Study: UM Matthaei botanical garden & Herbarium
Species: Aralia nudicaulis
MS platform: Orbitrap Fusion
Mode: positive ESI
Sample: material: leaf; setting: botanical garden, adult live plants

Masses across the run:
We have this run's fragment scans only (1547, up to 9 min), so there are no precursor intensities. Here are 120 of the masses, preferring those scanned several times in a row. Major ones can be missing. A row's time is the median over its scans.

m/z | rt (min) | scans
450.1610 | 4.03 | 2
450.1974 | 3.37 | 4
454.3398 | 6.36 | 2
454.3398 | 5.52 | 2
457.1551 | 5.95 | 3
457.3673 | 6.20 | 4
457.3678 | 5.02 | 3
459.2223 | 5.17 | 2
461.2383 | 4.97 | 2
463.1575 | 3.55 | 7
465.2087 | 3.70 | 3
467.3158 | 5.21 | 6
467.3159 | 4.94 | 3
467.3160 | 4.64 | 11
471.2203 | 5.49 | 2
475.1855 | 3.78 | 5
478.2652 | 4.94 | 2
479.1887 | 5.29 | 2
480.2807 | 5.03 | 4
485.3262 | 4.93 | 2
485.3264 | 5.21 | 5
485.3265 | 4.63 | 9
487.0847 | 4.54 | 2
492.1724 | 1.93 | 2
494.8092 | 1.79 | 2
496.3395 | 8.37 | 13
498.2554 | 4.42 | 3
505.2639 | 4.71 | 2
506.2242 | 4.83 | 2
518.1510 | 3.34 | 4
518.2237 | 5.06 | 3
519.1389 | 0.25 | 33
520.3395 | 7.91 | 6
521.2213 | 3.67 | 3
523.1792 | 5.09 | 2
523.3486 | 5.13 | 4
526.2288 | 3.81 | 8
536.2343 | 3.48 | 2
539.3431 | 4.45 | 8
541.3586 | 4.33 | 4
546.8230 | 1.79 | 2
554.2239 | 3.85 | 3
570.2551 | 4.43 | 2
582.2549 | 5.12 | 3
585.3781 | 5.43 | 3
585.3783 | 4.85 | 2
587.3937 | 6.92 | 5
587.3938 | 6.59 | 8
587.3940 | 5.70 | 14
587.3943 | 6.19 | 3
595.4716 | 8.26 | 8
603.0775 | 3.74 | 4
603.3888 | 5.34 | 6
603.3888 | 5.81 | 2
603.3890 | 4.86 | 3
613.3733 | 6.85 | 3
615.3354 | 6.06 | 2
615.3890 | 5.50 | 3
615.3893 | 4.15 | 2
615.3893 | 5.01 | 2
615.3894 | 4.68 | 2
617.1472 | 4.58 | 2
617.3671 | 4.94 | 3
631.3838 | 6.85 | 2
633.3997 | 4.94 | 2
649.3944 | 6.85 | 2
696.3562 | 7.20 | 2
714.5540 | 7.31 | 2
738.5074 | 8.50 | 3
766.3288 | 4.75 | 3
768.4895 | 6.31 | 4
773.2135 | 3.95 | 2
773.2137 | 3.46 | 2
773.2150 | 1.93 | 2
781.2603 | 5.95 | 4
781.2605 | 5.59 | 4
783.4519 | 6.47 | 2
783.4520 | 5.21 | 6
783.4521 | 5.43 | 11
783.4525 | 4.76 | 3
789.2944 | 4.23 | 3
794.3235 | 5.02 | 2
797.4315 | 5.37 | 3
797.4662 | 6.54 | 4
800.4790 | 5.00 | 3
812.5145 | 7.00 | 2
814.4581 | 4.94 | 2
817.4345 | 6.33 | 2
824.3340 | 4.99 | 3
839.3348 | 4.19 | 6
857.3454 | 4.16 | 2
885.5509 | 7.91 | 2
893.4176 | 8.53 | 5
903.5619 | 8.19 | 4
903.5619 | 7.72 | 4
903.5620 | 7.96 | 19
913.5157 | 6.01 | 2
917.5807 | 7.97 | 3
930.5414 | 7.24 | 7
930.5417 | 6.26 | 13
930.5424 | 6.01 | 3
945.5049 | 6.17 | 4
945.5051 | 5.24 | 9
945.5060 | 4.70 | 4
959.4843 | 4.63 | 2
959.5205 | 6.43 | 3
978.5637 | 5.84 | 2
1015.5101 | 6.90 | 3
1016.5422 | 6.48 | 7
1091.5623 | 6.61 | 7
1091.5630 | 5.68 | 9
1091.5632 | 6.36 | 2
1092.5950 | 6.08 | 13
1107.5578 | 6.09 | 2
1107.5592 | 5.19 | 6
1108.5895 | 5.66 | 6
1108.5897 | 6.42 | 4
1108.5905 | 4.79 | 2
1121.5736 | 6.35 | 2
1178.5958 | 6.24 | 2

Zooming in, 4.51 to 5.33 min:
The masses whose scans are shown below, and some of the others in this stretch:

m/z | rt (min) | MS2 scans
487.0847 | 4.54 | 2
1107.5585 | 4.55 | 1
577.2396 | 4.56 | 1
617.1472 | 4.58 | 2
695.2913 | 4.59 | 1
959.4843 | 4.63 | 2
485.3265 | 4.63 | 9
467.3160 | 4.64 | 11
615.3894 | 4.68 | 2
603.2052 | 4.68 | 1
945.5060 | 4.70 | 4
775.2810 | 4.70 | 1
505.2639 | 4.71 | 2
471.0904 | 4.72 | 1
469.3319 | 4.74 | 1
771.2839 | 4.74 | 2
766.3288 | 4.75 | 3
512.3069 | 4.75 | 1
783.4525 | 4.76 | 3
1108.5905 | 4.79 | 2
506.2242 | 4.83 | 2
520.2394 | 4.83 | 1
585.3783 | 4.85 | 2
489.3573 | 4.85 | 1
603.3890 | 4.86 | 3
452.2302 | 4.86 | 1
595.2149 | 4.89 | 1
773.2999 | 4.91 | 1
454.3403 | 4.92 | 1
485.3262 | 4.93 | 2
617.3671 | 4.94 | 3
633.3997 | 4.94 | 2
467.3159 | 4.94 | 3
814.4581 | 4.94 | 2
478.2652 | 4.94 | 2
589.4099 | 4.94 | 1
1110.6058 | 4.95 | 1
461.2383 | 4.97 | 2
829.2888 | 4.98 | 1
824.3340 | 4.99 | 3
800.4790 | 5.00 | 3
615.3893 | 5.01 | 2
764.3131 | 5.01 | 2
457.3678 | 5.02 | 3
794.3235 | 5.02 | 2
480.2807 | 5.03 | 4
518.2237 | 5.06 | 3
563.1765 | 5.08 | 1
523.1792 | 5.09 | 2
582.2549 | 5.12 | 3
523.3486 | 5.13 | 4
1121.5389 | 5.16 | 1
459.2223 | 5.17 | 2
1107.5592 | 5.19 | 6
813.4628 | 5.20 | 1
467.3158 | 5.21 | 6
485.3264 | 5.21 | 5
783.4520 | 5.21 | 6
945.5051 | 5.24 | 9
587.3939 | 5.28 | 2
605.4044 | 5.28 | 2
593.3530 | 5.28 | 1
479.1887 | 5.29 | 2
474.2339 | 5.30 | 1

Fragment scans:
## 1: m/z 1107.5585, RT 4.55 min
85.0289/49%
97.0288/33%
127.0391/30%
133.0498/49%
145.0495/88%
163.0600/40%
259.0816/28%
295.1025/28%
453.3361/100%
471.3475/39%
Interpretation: Tentatively CC1(C)CCC2(C(=O)OC3OC(COC4OCC(O)C(O)C4O)C(O)C(OC4OC(CO)C(O)C(O)C4O)C3OC3OC(CO)C(O)C(O)C3O)CCC3(C)C(=CCC4C5(C)CC(O)C(O)C(C)(CO)C5CCC43C)C2C1 or a related isomer (C53H86O24, [M+H]+). Estimated probability 0.52.
Peak assignments: 85.0289: C4H5O2+; 97.0288: C5H5O2+; 133.0498: C5H9O4+; 163.0600: C6H11O5+; 259.0816: C11H15O7+; 295.1025: C11H19O9+; 453.3361: C30H45O3+; 471.3475: C30H47O4+

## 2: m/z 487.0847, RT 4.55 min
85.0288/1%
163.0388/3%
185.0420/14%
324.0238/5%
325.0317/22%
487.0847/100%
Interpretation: Tentatively Hyperoside, O=c1c(OC2OC(CO)C(O)C(O)C2O)c(-c2ccc(O)c(O)c2)oc2cc(O)cc(O)c12 or a related isomer (C21H20O12, [M+Na]+). Estimated probability 0.65.
Peak assignments: 85.0288: C4H5O2+; 163.0388: C9H7O3+; 185.0420: C6H10NaO5+; 324.0238: C15H9NaO7+•; 325.0317: C15H10NaO7+; 487.0847: C21H20NaO12+ (precursor)

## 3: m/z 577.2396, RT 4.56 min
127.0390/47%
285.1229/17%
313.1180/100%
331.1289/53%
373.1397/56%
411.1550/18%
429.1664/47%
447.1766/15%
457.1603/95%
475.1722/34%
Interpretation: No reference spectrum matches. Ranked ion formulas (unconfirmed): C28H37N2O11+, score 0.66; C29H41N2O6S2+, score 0.12. If right, neutral C28H36N2O11, [M+H]+. Under C28H37N2O11+: fragment formulas: 475.1722 C23H27N2O9+, 457.1603 C23H25N2O8+, 447.1766 C22H27N2O8+, 429.1664 C22H25N2O7+, 411.1550 C22H23N2O6+, 373.1397 C19H21N2O6+, 331.1289 C17H19N2O5+, 313.1180 C17H17N2O4+, 285.1229 C16H17N2O3+.

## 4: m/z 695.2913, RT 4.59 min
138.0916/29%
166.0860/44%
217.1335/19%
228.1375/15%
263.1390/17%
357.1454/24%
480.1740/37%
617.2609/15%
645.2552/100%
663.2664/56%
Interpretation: C35H43N4O11+; most likely C35H42N4O11 as [M+H]+. No structure assigned. A better scan would help confirm this. Estimated probability 0.85.
Peak assignments: 138.0916: C8H12NO+; 166.0860: C9H12NO2+; 217.1335: C13H17N2O+; 263.1390: C14H19N2O3+; 357.1454: C19H21N2O5+; 480.1740: C22H28N2O10+•; 617.2609: C33H37N4O8+; 645.2552: C34H37N4O9+; 663.2664: C34H39N4O10+

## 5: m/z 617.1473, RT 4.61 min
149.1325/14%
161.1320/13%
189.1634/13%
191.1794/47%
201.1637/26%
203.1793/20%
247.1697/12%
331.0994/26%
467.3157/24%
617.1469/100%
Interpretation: C27H30NaO15+; most likely C27H30O15 as [M+Na]+. No structure assigned. Estimated probability 0.71.
Chance of each structure for C27H30O15 [M+Na]+: 0.30 kaempferol-3-O-rutinoside, CC1OC(OCC2OC(Oc3c(-c4ccc(O)cc4)oc4cc(O)cc(O)c4c3=O)C(O)C(O)C2O)C(O)C(O)C1O; 0.07 Datiscetin-3-O-rutinoside, CC1OC(OCC2OC(Oc3c(-c4ccccc4O)oc4cc(O)cc(O)c4c3=O)C(O)C(O)C2O)C(O)C(O)C1O; 0.05 Kaempferol-7-O-neohesperidoside, CC1OC(OC2C(Oc3c(-c4ccc(O)cc4)oc4cc(O)cc(O)c4c3=O)OC(CO)C(O)C2O)C(O)C(O)C1O; 0.05 kaempfenol-3-rham(4)-gluc, CC1OC(OC2C(CO)OC(Oc3c(-c4ccc(O)cc4)oc4cc(O)cc(O)c4c3=O)C(O)C2O)C(O)C(O)C1O; 0.05 Veronicastroside, CC1OC(OC2C(Oc3cc(O)c4c(=O)cc(-c5ccc(O)c(O)c5)oc4c3)OC(CO)C(O)C2O)C(O)C(O)C1O; 0.48 none of these
Peak assignments: 161.1320: C12H17+; 247.1697: C16H23O2+; 331.0994: C12H20NaO9+; 617.1469: C27H30NaO15+ (precursor)

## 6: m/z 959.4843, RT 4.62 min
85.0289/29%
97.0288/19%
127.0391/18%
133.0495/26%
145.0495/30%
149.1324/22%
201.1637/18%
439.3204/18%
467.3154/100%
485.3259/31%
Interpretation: The ion is C47H75O20+. Estimated probability 1.00.
Peak assignments: 85.0289: C4H5O2+; 97.0288: C5H5O2+; 133.0495: C5H9O4+; 439.3204: C29H43O3+; 467.3154: C30H43O4+; 485.3259: C30H45O5+

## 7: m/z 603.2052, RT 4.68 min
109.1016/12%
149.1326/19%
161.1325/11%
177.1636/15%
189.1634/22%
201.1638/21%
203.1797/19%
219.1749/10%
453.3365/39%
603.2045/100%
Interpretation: Tentative composition C28H36NaO13+. A better scan would help confirm this. Estimated probability 0.81.
Peak assignments: 109.1016: C8H13+; 161.1325: C12H17+; 219.1749: C15H23O+; 603.2045: C28H36NaO13+ (precursor)

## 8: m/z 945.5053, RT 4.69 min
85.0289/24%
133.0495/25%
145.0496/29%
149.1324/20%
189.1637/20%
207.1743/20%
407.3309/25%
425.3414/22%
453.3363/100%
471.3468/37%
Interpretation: Tentatively CC1(C)CCC2(C(=O)OC3OC(COC4OCC(O)C(O)C4O)C(O)C(O)C3OC3OC(CO)C(O)C(O)C3O)CCC3(C)C(=CCC4C5(C)CC(O)C(O)C(C)(CO)C5CCC43C)C2C1 or a related isomer (C47H76O19, [M+H]+). Estimated probability 0.52.
Peak assignments: 85.0289: C4H5O2+; 133.0495: C5H9O4+; 207.1743: C14H23O+; 407.3309: C29H43O+; 425.3414: C29H45O2+; 453.3363: C30H45O3+; 471.3468: C30H47O4+

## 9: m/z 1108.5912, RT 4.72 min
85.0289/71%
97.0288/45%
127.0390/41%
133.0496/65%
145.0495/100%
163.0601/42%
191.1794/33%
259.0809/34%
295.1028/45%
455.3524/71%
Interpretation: Tentatively CC1(C)CCC2(C(=O)OC3OC(COC4OC(CO)C(O)C(O)C4O)C(O)C(O)C3O)CCC3(C)C(=CCC4C5(C)CCC(OC6OC(CO)C(O)C(OC7OCC(O)C(O)C7O)C6O)C(C)(CO)C5CCC43C)C2C1 or a related isomer (C53H86O23, [M+NH4]+). Estimated probability 0.51. Likely class: Prenol lipids.
Peak assignments: 85.0289: C4H5O2+; 97.0288: C5H5O2+; 133.0496: C5H9O4+; 163.0601: C6H11O5+; 259.0809: C11H15O7+; 295.1028: C11H19O9+; 455.3524: C30H47O3+

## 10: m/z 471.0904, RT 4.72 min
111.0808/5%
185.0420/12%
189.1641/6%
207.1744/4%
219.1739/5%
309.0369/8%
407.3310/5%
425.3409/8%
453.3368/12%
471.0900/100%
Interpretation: The ion is C21H20NaO11+. A better scan would help confirm this.

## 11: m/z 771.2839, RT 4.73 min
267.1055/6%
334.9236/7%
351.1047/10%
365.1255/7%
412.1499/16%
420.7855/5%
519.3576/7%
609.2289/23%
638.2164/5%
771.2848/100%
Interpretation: C37H48NaO16+; most likely C37H48O16 as [M+Na]+. No structure assigned. A better scan would help confirm this. Estimated probability 0.91.
Chance of each structure for C37H48O16 [M+Na]+: 0.11 COc1cc(C(O)C(CO)Oc2c(OC)cc(C3Oc4c(OC)cc(CCCO)cc4C3CO)cc2OC)ccc1OC1OC(CO)C(O)C(O)C1O (in silico); 0.06 COc1cc(CC2COC(c3cc(OC)c(OC(CO)C(O)c4ccc(OC5OC(CO)C(O)C(O)C5O)c(OC)c4)c(OC)c3)C2CO)ccc1O (in silico); 0.83 none of these
Peak assignments: 351.1047: C15H20NaO8+; 412.1499: C21H25NaO7+•; 609.2289: C31H38NaO11+; 638.2164: C28H39NaO15+•; 771.2848: C37H48NaO16+ (precursor)

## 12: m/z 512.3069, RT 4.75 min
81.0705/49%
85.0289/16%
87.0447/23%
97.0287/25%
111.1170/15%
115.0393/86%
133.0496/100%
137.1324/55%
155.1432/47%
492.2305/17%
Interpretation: Tentative composition C23H46NO11+. A better scan would help confirm this. Estimated probability 0.70.
Peak assignments: 81.0705: C6H9+; 85.0289: C4H5O2+; 87.0447: C4H7O2+; 97.0287: C5H5O2+; 111.1170: C8H15+; 115.0393: C5H7O3+; 133.0496: C5H9O4+; 137.1324: C10H17+; 155.1432: C10H19O+

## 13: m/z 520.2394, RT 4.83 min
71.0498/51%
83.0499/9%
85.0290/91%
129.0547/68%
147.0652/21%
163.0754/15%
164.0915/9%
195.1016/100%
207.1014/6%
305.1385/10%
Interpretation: Tentatively C=CCc1cc(OC)c(OC2OC(COC3OC(C)C(O)C(O)C3O)C(O)C(O)C2O)c(OC)c1 or a related isomer (C23H34O12, [M+NH4]+). Estimated probability 0.52.
Chance of each structure for C23H34O12 [M+NH4]+: 0.38 C=CCc1cc(OC)c(OC2OC(COC3OC(C)C(O)C(O)C3O)C(O)C(O)C2O)c(OC)c1; 0.62 none of these
Peak assignments: 71.0498: C4H7O+; 83.0499: C5H7O+; 85.0290: C4H5O2+; 129.0547: C6H9O3+; 147.0652: C6H11O4+; 163.0754: C10H11O2+; 164.0915: C6H14NO4+; 195.1016: C11H15O3+; 207.1014: C12H15O3+

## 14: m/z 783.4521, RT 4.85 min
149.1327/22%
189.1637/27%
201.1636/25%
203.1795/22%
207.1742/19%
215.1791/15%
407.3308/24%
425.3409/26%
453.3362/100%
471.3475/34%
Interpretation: Tentative: 3-Ara-28-Glc-Bayogenin (C41H66O14, [M+H]+), CC1(C)CCC2(C(=O)OC3OC(CO)C(O)C(O)C3O)CCC3(C)C(=CCC4C5(C)CC(O)C(OC6OCC(O)C(O)C6O)C(C)(CO)C5CCC43C)C2C1, or a close isomer.
Peak assignments: 215.1791: C16H23+; 407.3308: C29H43O+; 453.3362: C30H45O3+; 471.3475: C30H47O4+

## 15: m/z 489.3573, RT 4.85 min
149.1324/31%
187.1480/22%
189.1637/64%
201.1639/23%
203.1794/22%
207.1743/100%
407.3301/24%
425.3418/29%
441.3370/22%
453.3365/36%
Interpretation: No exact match. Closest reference: Maslinic acid, CC1(C)CCC2(C(=O)O)CCC3(C)C(=CCC4C5(C)CC(O)C(O)C(C)(C)C5CCC43C)C2C1 ([M+H]+ 473.3625), shifted by +15.9949 (+O). That gives C30H48O5 ([M+H]+). The scaffold is a hypothesis.
Peak assignments: 187.1480: C14H19+; 207.1743: C14H23O+; 407.3301: C29H43O+; 425.3418: C29H45O2+; 453.3365: C30H45O3+

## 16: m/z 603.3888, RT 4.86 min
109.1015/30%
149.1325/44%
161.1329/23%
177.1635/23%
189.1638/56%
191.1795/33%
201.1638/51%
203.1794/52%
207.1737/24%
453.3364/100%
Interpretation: The ion is C35H55O8+. Estimated probability 1.00.
Peak assignments: 109.1015: C8H13+; 161.1329: C12H17+; 207.1737: C14H23O+; 453.3364: C30H45O3+

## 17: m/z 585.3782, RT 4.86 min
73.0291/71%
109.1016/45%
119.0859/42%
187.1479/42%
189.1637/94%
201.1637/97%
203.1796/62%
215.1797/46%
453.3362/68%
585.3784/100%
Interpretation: The ion is C35H53O7+. Estimated probability 0.99.
Peak assignments: 73.0291: C3H5O2+; 109.1016: C8H13+; 119.0859: C9H11+; 187.1479: C14H19+; 215.1797: C16H23+; 453.3362: C30H45O3+; 585.3784: C35H53O7+ (precursor)

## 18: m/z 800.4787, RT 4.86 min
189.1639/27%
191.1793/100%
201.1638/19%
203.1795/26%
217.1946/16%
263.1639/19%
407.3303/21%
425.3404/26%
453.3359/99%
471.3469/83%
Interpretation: Tentatively Ilekudinoside D, CC1CCC2(C(=O)OC3OC(CO)C(O)C(O)C3O)CCC3(C)C(=CCC4C5(C)CCC(OC6OCC(O)C(O)C6O)C(C)(CO)C5CCC43C)C2C1(C)O or a related isomer (C41H66O14, [M+NH4]+). Estimated probability 0.51. Likely class: Prenol lipids.
Peak assignments: 217.1946: C16H25+; 263.1639: C16H23O3+; 407.3303: C29H43O+; 425.3404: C29H45O2+; 453.3359: C30H45O3+; 471.3469: C30H47O4+

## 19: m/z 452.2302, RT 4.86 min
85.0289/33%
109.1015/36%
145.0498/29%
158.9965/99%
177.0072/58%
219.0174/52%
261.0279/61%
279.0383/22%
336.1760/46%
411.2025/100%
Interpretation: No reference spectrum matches. No confident formula. Fragments with one fitting formula: 109.1015 C8H13+, 85.0289 C4H5O2+.

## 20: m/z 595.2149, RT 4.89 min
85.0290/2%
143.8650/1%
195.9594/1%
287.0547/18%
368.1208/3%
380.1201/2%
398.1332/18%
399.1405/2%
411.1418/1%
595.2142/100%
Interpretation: Tentative composition C30H36NaO11+. Estimated probability 0.65.
Peak assignments: 85.0290: C4H5O2+; 287.0547: C15H11O6+; 398.1332: C20H23NaO7+•; 399.1405: C20H24NaO7+; 411.1418: C21H24NaO7+; 595.2142: C30H36NaO11+ (precursor)

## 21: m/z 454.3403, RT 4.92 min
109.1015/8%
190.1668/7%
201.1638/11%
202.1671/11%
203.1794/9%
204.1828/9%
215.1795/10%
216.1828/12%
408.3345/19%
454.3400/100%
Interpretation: The ion is C30H45O3+. The selected precursor is its M+1 isotope peak. Estimated probability 0.97.

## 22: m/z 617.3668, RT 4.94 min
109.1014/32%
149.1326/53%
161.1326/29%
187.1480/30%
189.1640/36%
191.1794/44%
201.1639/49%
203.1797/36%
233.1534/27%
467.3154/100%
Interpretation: Tentative composition C35H53O9+. Estimated probability 0.70.
Chance of each structure for C35H54O10 [M+H-H2O]+: 0.11 CC1(C(=O)O)CCC2(C(=O)O)CCC3(C)C(=CCC4C5(C)CCC(OC6OCC(O)C(O)C6O)C(C)(CO)C5CCC43C)C2C1; 0.89 none of these
Peak assignments: 109.1014: C8H13+; 161.1326: C12H17+; 187.1480: C14H19+; 233.1534: C15H21O2+; 467.3154: C30H43O4+

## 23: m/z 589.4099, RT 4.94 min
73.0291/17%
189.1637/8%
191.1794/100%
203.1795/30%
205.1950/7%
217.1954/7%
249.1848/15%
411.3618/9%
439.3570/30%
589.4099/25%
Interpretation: C35H57O7+; most likely C35H56O7 as [M+H]+. No structure assigned. Estimated probability 0.82.
Chance of each structure for C35H56O7 [M+H]+: 0.13 CC1(C)CCC2(C(=O)O)CCC3(C)C(=CCC4C5(C)CCC(OC6OCC(O)C(O)C6O)C(C)(C)C5CCC43C)C2C1; 0.06 Sanguisorbin B, CC1CCC2(C(=O)O)CCC3(C)C(=CCC4C5(C)CCC(OC6OCC(O)C(O)C6O)C(C)(C)C5CCC43C)C2C1C; 0.81 none of these
Peak assignments: 73.0291: C3H5O2+; 205.1950: C15H25+; 217.1954: C16H25+; 249.1848: C16H25O2+; 411.3618: C29H47O+; 439.3570: C30H47O2+; 589.4099: C35H57O7+ (precursor)

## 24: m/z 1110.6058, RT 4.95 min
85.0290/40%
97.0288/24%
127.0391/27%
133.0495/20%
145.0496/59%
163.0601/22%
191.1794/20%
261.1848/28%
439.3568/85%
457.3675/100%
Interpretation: C53H92NO23+; most likely C53H88O23 as [M+NH4]+. No structure assigned. Estimated probability 0.80.
Peak assignments: 85.0290: C4H5O2+; 97.0288: C5H5O2+; 133.0495: C5H9O4+; 163.0601: C6H11O5+; 261.1848: C17H25O2+; 439.3568: C30H47O2+; 457.3675: C30H49O3+

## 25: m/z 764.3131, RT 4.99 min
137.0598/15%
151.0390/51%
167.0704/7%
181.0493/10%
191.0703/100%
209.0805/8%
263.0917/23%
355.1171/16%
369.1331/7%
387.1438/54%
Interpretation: Tentatively COc1cc(C2OC(c3cc(OC)c(OC(CO)C(O)c4ccc(OC5OC(CO)C(O)C(O)C5O)c(OC)c4)c(OC)c3)C3COCC23)ccc1O or a related isomer (C37H46O16, [M+NH4]+). Estimated probability 0.52.
Peak assignments: 137.0598: C8H9O2+; 151.0390: C8H7O3+; 167.0704: C9H11O3+; 181.0493: C9H9O4+; 191.0703: C11H11O3+; 209.0805: C11H13O4+; 263.0917: C14H15O5+; 355.1171: C20H19O6+; 369.1331: C21H21O6+; 387.1438: C21H23O7+

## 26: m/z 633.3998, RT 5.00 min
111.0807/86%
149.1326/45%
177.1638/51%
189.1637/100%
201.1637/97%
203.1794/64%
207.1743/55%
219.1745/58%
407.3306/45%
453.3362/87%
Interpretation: The ion is C36H57O9+. Estimated probability 1.00.
Peak assignments: 111.0807: C7H11O+; 207.1743: C14H23O+; 219.1745: C15H23O+; 407.3306: C29H43O+; 453.3362: C30H45O3+

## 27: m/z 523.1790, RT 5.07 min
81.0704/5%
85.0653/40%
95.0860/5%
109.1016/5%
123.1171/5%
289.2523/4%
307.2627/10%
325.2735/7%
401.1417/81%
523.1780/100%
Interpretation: Tentative composition C23H32NaO12+. Estimated probability 0.51.
Peak assignments: 81.0704: C6H9+; 85.0653: C5H9O+; 95.0860: C7H11+; 109.1016: C8H13+; 123.1171: C9H15+; 401.1417: C16H26NaO10+; 523.1780: C23H32NaO12+ (precursor)

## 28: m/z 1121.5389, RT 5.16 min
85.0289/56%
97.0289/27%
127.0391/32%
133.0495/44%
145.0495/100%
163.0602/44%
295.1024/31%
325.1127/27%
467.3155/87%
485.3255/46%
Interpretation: Tentatively CC1(CO)CCC2(C(=O)OC3OC(COC4OCC(O)C(O)C4O)C(O)C(OC4OC(CO)C(O)C(O)C4O)C3O)CCC3(C)C(=CCC4C5(C)CCC(OC6OC(CO)C(O)C(O)C6O)C(C)(C(=O)O)C5CCC43C)C2C1 or a related isomer (C53H84O25, [M+H]+). Estimated probability 0.50.
Chance of each structure for C53H84O25 [M+H]+: 0.11 CC1(CO)CCC2(C(=O)OC3OC(COC4OCC(O)C(O)C4O)C(O)C(OC4OC(CO)C(O)C(O)C4O)C3O)CCC3(C)C(=CCC4C5(C)CCC(OC6OC(CO)C(O)C(O)C6O)C(C)(C(=O)O)C5CCC43C)C2C1; 0.09 Saponarioside G, CC1(C)CCC2(C(=O)OC3OC(COC4OC(CO)C(O)C(O)C4O)C(O)C(OC4OC(CO)C(O)C(O)C4O)C3O)C(O)CC3(C)C(=CCC4C5(C)CCC(OC6OCC(O)C(O)C6O)C(C)(C(=O)O)C5CCC43C)C2C1; 0.80 none of these
Peak assignments: 85.0289: C4H5O2+; 97.0289: C5H5O2+; 133.0495: C5H9O4+; 163.0602: C6H11O5+; 295.1024: C11H19O9+; 325.1127: C12H21O10+; 467.3155: C30H43O4+; 485.3255: C30H45O5+

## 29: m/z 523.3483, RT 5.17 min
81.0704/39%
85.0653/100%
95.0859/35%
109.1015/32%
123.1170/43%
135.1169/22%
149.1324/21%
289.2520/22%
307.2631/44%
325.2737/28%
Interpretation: Tentative composition C26H51O10+. Estimated probability 0.63.
Peak assignments: 81.0704: C6H9+; 85.0653: C5H9O+; 95.0859: C7H11+; 109.1015: C8H13+; 123.1170: C9H15+; 325.2737: C20H37O3+

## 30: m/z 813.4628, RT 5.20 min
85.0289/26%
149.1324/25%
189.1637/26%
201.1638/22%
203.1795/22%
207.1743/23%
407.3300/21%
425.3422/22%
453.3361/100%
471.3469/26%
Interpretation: Likely 3-Glu-28-Glu-Bayogenin (NMR), CC1(C)CCC2(C(=O)OC3OC(CO)C(O)C(O)C3O)CCC3(C)C(=CCC4C5(C)CC(O)C(OC6OC(CO)C(O)C(O)C6O)C(C)(CO)C5CCC43C)C2C1 or a close isomer (C42H68O15, [M+H]+). Estimated probability 0.74.
Peak assignments: 85.0289: C4H5O2+; 207.1743: C14H23O+; 407.3300: C29H43O+; 425.3422: C29H45O2+; 453.3361: C30H45O3+; 471.3469: C30H47O4+

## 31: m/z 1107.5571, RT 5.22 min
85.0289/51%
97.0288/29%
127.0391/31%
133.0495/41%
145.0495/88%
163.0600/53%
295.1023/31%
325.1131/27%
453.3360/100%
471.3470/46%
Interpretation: Tentatively CC1(C)CCC2(C(=O)OC3OC(COC4OCC(O)C(O)C4O)C(O)C(OC4OC(CO)C(O)C(O)C4O)C3OC3OC(CO)C(O)C(O)C3O)CCC3(C)C(=CCC4C5(C)CC(O)C(O)C(C)(CO)C5CCC43C)C2C1 or a related isomer (C53H86O24, [M+H]+). Estimated probability 0.52.
Peak assignments: 85.0289: C4H5O2+; 97.0288: C5H5O2+; 133.0495: C5H9O4+; 163.0600: C6H11O5+; 295.1023: C11H19O9+; 325.1131: C12H21O10+; 453.3360: C30H45O3+; 471.3470: C30H47O4+

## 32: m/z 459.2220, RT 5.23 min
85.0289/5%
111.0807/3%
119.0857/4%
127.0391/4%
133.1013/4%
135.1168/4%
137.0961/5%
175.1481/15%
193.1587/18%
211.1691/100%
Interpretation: Tentatively CC1=CC(=O)CC(C)(C)C1CCC(C)OC1OC(COC(=O)CC(=O)O)C(O)C(O)C1O or a related isomer (C22H34O10, [M+H]+). Estimated probability 0.67. Likely class: Fatty Acyls.
Peak assignments: 85.0289: C4H5O2+; 119.0857: C9H11+; 137.0961: C9H13O+; 175.1481: C13H19+; 193.1587: C13H21O+; 211.1691: C13H23O2+

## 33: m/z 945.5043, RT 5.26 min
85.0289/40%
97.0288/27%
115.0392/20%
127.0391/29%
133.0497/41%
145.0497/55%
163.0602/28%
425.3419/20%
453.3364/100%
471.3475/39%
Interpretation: Tentatively CC1(C)CCC2(C(=O)OC3OC(COC4OCC(O)C(O)C4O)C(O)C(O)C3OC3OC(CO)C(O)C(O)C3O)CCC3(C)C(=CCC4C5(C)CC(O)C(O)C(C)(CO)C5CCC43C)C2C1 or a related isomer (C47H76O19, [M+H]+). Estimated probability 0.52.
Peak assignments: 85.0289: C4H5O2+; 97.0288: C5H5O2+; 115.0392: C5H7O3+; 133.0497: C5H9O4+; 163.0602: C6H11O5+; 425.3419: C29H45O2+; 453.3364: C30H45O3+; 471.3475: C30H47O4+

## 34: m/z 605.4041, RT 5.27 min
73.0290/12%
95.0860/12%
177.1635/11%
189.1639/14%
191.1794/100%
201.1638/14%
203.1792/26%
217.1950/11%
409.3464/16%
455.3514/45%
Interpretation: Likely ziyuglycoside II, CC1CCC2(C(=O)O)CCC3(C)C(=CCC4C5(C)CCC(OC6OCC(O)C(O)C6O)C(C)(C)C5CCC43C)C2C1(C)O or a close isomer (C35H56O8, [M+H]+). Estimated probability 0.77. Likely class: Prenol lipids.
Chance of each structure for C35H56O8 [M+H]+: 0.18 ziyuglycoside II, CC1CCC2(C(=O)O)CCC3(C)C(=CCC4C5(C)CCC(OC6OCC(O)C(O)C6O)C(C)(C)C5CCC43C)C2C1(C)O; 0.07 CC1(C)CCC2(C(=O)O)CCC3(C)C(=CCC4C5(C)CCC(OC6OCC(O)C(O)C6O)C(C)(C)C5CCC43C)C2C1O; 0.75 none of these
Peak assignments: 73.0290: C3H5O2+; 95.0860: C7H11+; 217.1950: C16H25+; 409.3464: C29H45O+; 455.3514: C30H47O3+

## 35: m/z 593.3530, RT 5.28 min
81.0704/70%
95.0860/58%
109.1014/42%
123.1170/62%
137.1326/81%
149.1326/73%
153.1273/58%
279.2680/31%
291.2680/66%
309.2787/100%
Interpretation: Tentative composition C29H53O12+. Estimated probability 0.59.
Peak assignments: 81.0704: C6H9+; 95.0860: C7H11+; 109.1014: C8H13+; 123.1170: C9H15+; 137.1326: C10H17+; 153.1273: C10H17O+; 279.2680: C19H35O+; 291.2680: C20H35O+; 309.2787: C20H37O2+

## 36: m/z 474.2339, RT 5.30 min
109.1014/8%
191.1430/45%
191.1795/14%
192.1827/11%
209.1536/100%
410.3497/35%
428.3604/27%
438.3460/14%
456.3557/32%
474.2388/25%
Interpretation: Tentative composition C22H36NO10+. Estimated probability 0.55.
Peak assignments: 109.1014: C8H13+; 191.1430: C13H19O+; 209.1536: C13H21O2+; 474.2388: C22H36NO10+ (precursor)

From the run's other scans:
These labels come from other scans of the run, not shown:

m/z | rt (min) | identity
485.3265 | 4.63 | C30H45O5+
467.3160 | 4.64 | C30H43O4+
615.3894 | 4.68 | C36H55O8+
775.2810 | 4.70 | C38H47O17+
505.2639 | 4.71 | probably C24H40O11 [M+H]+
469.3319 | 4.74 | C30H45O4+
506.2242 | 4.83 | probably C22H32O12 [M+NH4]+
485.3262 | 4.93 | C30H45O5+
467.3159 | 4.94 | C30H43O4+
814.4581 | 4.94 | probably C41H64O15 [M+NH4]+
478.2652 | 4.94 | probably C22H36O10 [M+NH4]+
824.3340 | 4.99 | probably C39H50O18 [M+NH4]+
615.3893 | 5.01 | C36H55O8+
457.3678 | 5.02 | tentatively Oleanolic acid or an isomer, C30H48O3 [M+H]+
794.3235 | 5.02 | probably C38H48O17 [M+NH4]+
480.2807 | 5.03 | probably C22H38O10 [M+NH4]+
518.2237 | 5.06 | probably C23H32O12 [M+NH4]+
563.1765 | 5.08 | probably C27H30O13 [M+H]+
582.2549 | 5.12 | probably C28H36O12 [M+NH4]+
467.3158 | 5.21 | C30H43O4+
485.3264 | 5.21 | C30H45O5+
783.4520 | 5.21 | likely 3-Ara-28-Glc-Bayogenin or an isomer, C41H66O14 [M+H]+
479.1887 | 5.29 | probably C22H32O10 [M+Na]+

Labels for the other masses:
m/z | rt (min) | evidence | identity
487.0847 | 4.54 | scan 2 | tentatively Hyperoside or an isomer, C21H20O12 [M+Na]+
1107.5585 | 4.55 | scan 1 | tentatively CC1(C)CCC2(C(=O)OC3OC(COC4OCC(O)C(O)C4O)C(O)C(OC4OC(CO)C(O)C(O)C4O)C3OC3OC(CO)C(O)C(O)C3O)CCC3(C)C(=CCC4C5(C)CC(O)C(O)C(C)(CO)C5CCC43C)C2C1 or an isomer, C53H86O24 [M+H]+
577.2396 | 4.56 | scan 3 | unlabelled
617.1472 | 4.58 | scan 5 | probably C27H30O15 [M+Na]+
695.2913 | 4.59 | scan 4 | probably C35H42N4O11 [M+H]+
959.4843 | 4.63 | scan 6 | C47H75O20+
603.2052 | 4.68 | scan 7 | tentatively C28H36NaO13+
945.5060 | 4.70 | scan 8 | tentatively CC1(C)CCC2(C(=O)OC3OC(COC4OCC(O)C(O)C4O)C(O)C(O)C3OC3OC(CO)C(O)C(O)C3O)CCC3(C)C(=CCC4C5(C)CC(O)C(O)C(C)(CO)C5CCC43C)C2C1 or an isomer, C47H76O19 [M+H]+
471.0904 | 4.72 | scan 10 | probably C21H20NaO11+
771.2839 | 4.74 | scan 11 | probably C37H48O16 [M+Na]+
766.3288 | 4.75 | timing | probably [M+NH4]+ of the molecule that gives 771.2839 (C37H48O16)
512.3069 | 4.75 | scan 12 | tentatively C23H46NO11+
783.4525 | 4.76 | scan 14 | tentatively 3-Ara-28-Glc-Bayogenin or an isomer, C41H66O14 [M+H]+
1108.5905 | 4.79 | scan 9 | tentatively CC1(C)CCC2(C(=O)OC3OC(COC4OC(CO)C(O)C(O)C4O)C(O)C(O)C3O)CCC3(C)C(=CCC4C5(C)CCC(OC6OC(CO)C(O)C(OC7OCC(O)C(O)C7O)C6O)C(C)(CO)C5CCC43C)C2C1 or an isomer, C53H86O23 [M+NH4]+
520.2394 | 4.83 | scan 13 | tentatively C=CCc1cc(OC)c(OC2OC(COC3OC(C)C(O)C(O)C3O)C(O)C(O)C2O)c(OC)c1 or an isomer, C23H34O12 [M+NH4]+
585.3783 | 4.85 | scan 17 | C35H53O7+
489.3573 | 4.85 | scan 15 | probably C30H48O5 [M+H]+
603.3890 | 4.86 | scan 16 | C35H55O8+
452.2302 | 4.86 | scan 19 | unlabelled
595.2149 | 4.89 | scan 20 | tentatively C30H36NaO11+
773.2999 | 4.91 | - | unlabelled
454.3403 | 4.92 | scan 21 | perhaps an isotope peak of C30H45O3+
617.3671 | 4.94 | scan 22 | tentatively C35H53O9+
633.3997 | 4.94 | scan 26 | C36H57O9+
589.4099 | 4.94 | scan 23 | probably C35H56O7 [M+H]+
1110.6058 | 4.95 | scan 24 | probably C53H88O23 [M+NH4]+
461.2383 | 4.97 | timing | probably [M+H]+ of the molecule that gives 478.2652 (C22H36O10)
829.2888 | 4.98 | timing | probably [M+Na]+ of the molecule that gives 824.3340 (C39H50O18)
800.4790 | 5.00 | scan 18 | tentatively Ilekudinoside D or an isomer, C41H66O14 [M+NH4]+
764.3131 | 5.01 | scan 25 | tentatively COc1cc(C2OC(c3cc(OC)c(OC(CO)C(O)c4ccc(OC5OC(CO)C(O)C(O)C5O)c(OC)c4)c(OC)c3)C3COCC23)ccc1O or an isomer, C37H46O16 [M+NH4]+
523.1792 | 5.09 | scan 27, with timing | probably [M+Na]+ of the molecule that gives 518.2237 (C23H32O12)
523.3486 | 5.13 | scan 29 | tentatively C26H51O10+
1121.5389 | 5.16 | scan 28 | tentatively CC1(CO)CCC2(C(=O)OC3OC(COC4OCC(O)C(O)C4O)C(O)C(OC4OC(CO)C(O)C(O)C4O)C3O)CCC3(C)C(=CCC4C5(C)CCC(OC6OC(CO)C(O)C(O)C6O)C(C)(C(=O)O)C5CCC43C)C2C1 or an isomer, C53H84O25 [M+H]+
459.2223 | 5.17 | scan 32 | tentatively CC1=CC(=O)CC(C)(C)C1CCC(C)OC1OC(COC(=O)CC(=O)O)C(O)C(O)C1O or an isomer, C22H34O10 [M+H]+
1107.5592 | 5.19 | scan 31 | tentatively CC1(C)CCC2(C(=O)OC3OC(COC4OCC(O)C(O)C4O)C(O)C(OC4OC(CO)C(O)C(O)C4O)C3OC3OC(CO)C(O)C(O)C3O)CCC3(C)C(=CCC4C5(C)CC(O)C(O)C(C)(CO)C5CCC43C)C2C1 or an isomer, C53H86O24 [M+H]+
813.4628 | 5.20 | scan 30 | likely 3-Glu-28-Glu-Bayogenin (NMR) or an isomer, C42H68O15 [M+H]+
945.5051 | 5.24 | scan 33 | tentatively CC1(C)CCC2(C(=O)OC3OC(COC4OCC(O)C(O)C4O)C(O)C(O)C3OC3OC(CO)C(O)C(O)C3O)CCC3(C)C(=CCC4C5(C)CC(O)C(O)C(C)(CO)C5CCC43C)C2C1 or an isomer, C47H76O19 [M+H]+
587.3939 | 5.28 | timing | probably [M+H-H2O]+ of the molecule that gives 605.4044 (likely ziyuglycoside II or an isomer)
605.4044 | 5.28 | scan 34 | likely ziyuglycoside II or an isomer, C35H56O8 [M+H]+
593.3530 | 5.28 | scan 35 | tentatively C29H53O12+
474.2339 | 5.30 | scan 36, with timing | probably [M+NH4]+ of the molecule that gives 479.1887 (C22H32O10)

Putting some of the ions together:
- At 4.74 min, 2 masses probably come from one molecule, C37H48O16: 771.2839 [M+Na]+ and 766.3288 [M+NH4]+.
- At 4.94 min, 2 masses probably come from one molecule, C22H36O10: 478.2652 [M+NH4]+ and 461.2383 [M+H]+.
- At 4.99 min, 2 masses probably come from one molecule, C39H50O18: 824.3340 [M+NH4]+ and 829.2888 [M+Na]+.
- At 5.06 min, 2 masses probably come from one molecule, C23H32O12: 518.2237 [M+NH4]+ and 523.1792 [M+Na]+.
- At 5.28 min, 2 masses probably come from one molecule, likely ziyuglycoside II or an isomer (C35H56O8): 605.4044 [M+H]+ and 587.3939 [M+H-H2O]+.
- At 5.29 min, 2 masses probably come from one molecule, C22H32O10: 479.1887 [M+Na]+ and 474.2339 [M+NH4]+.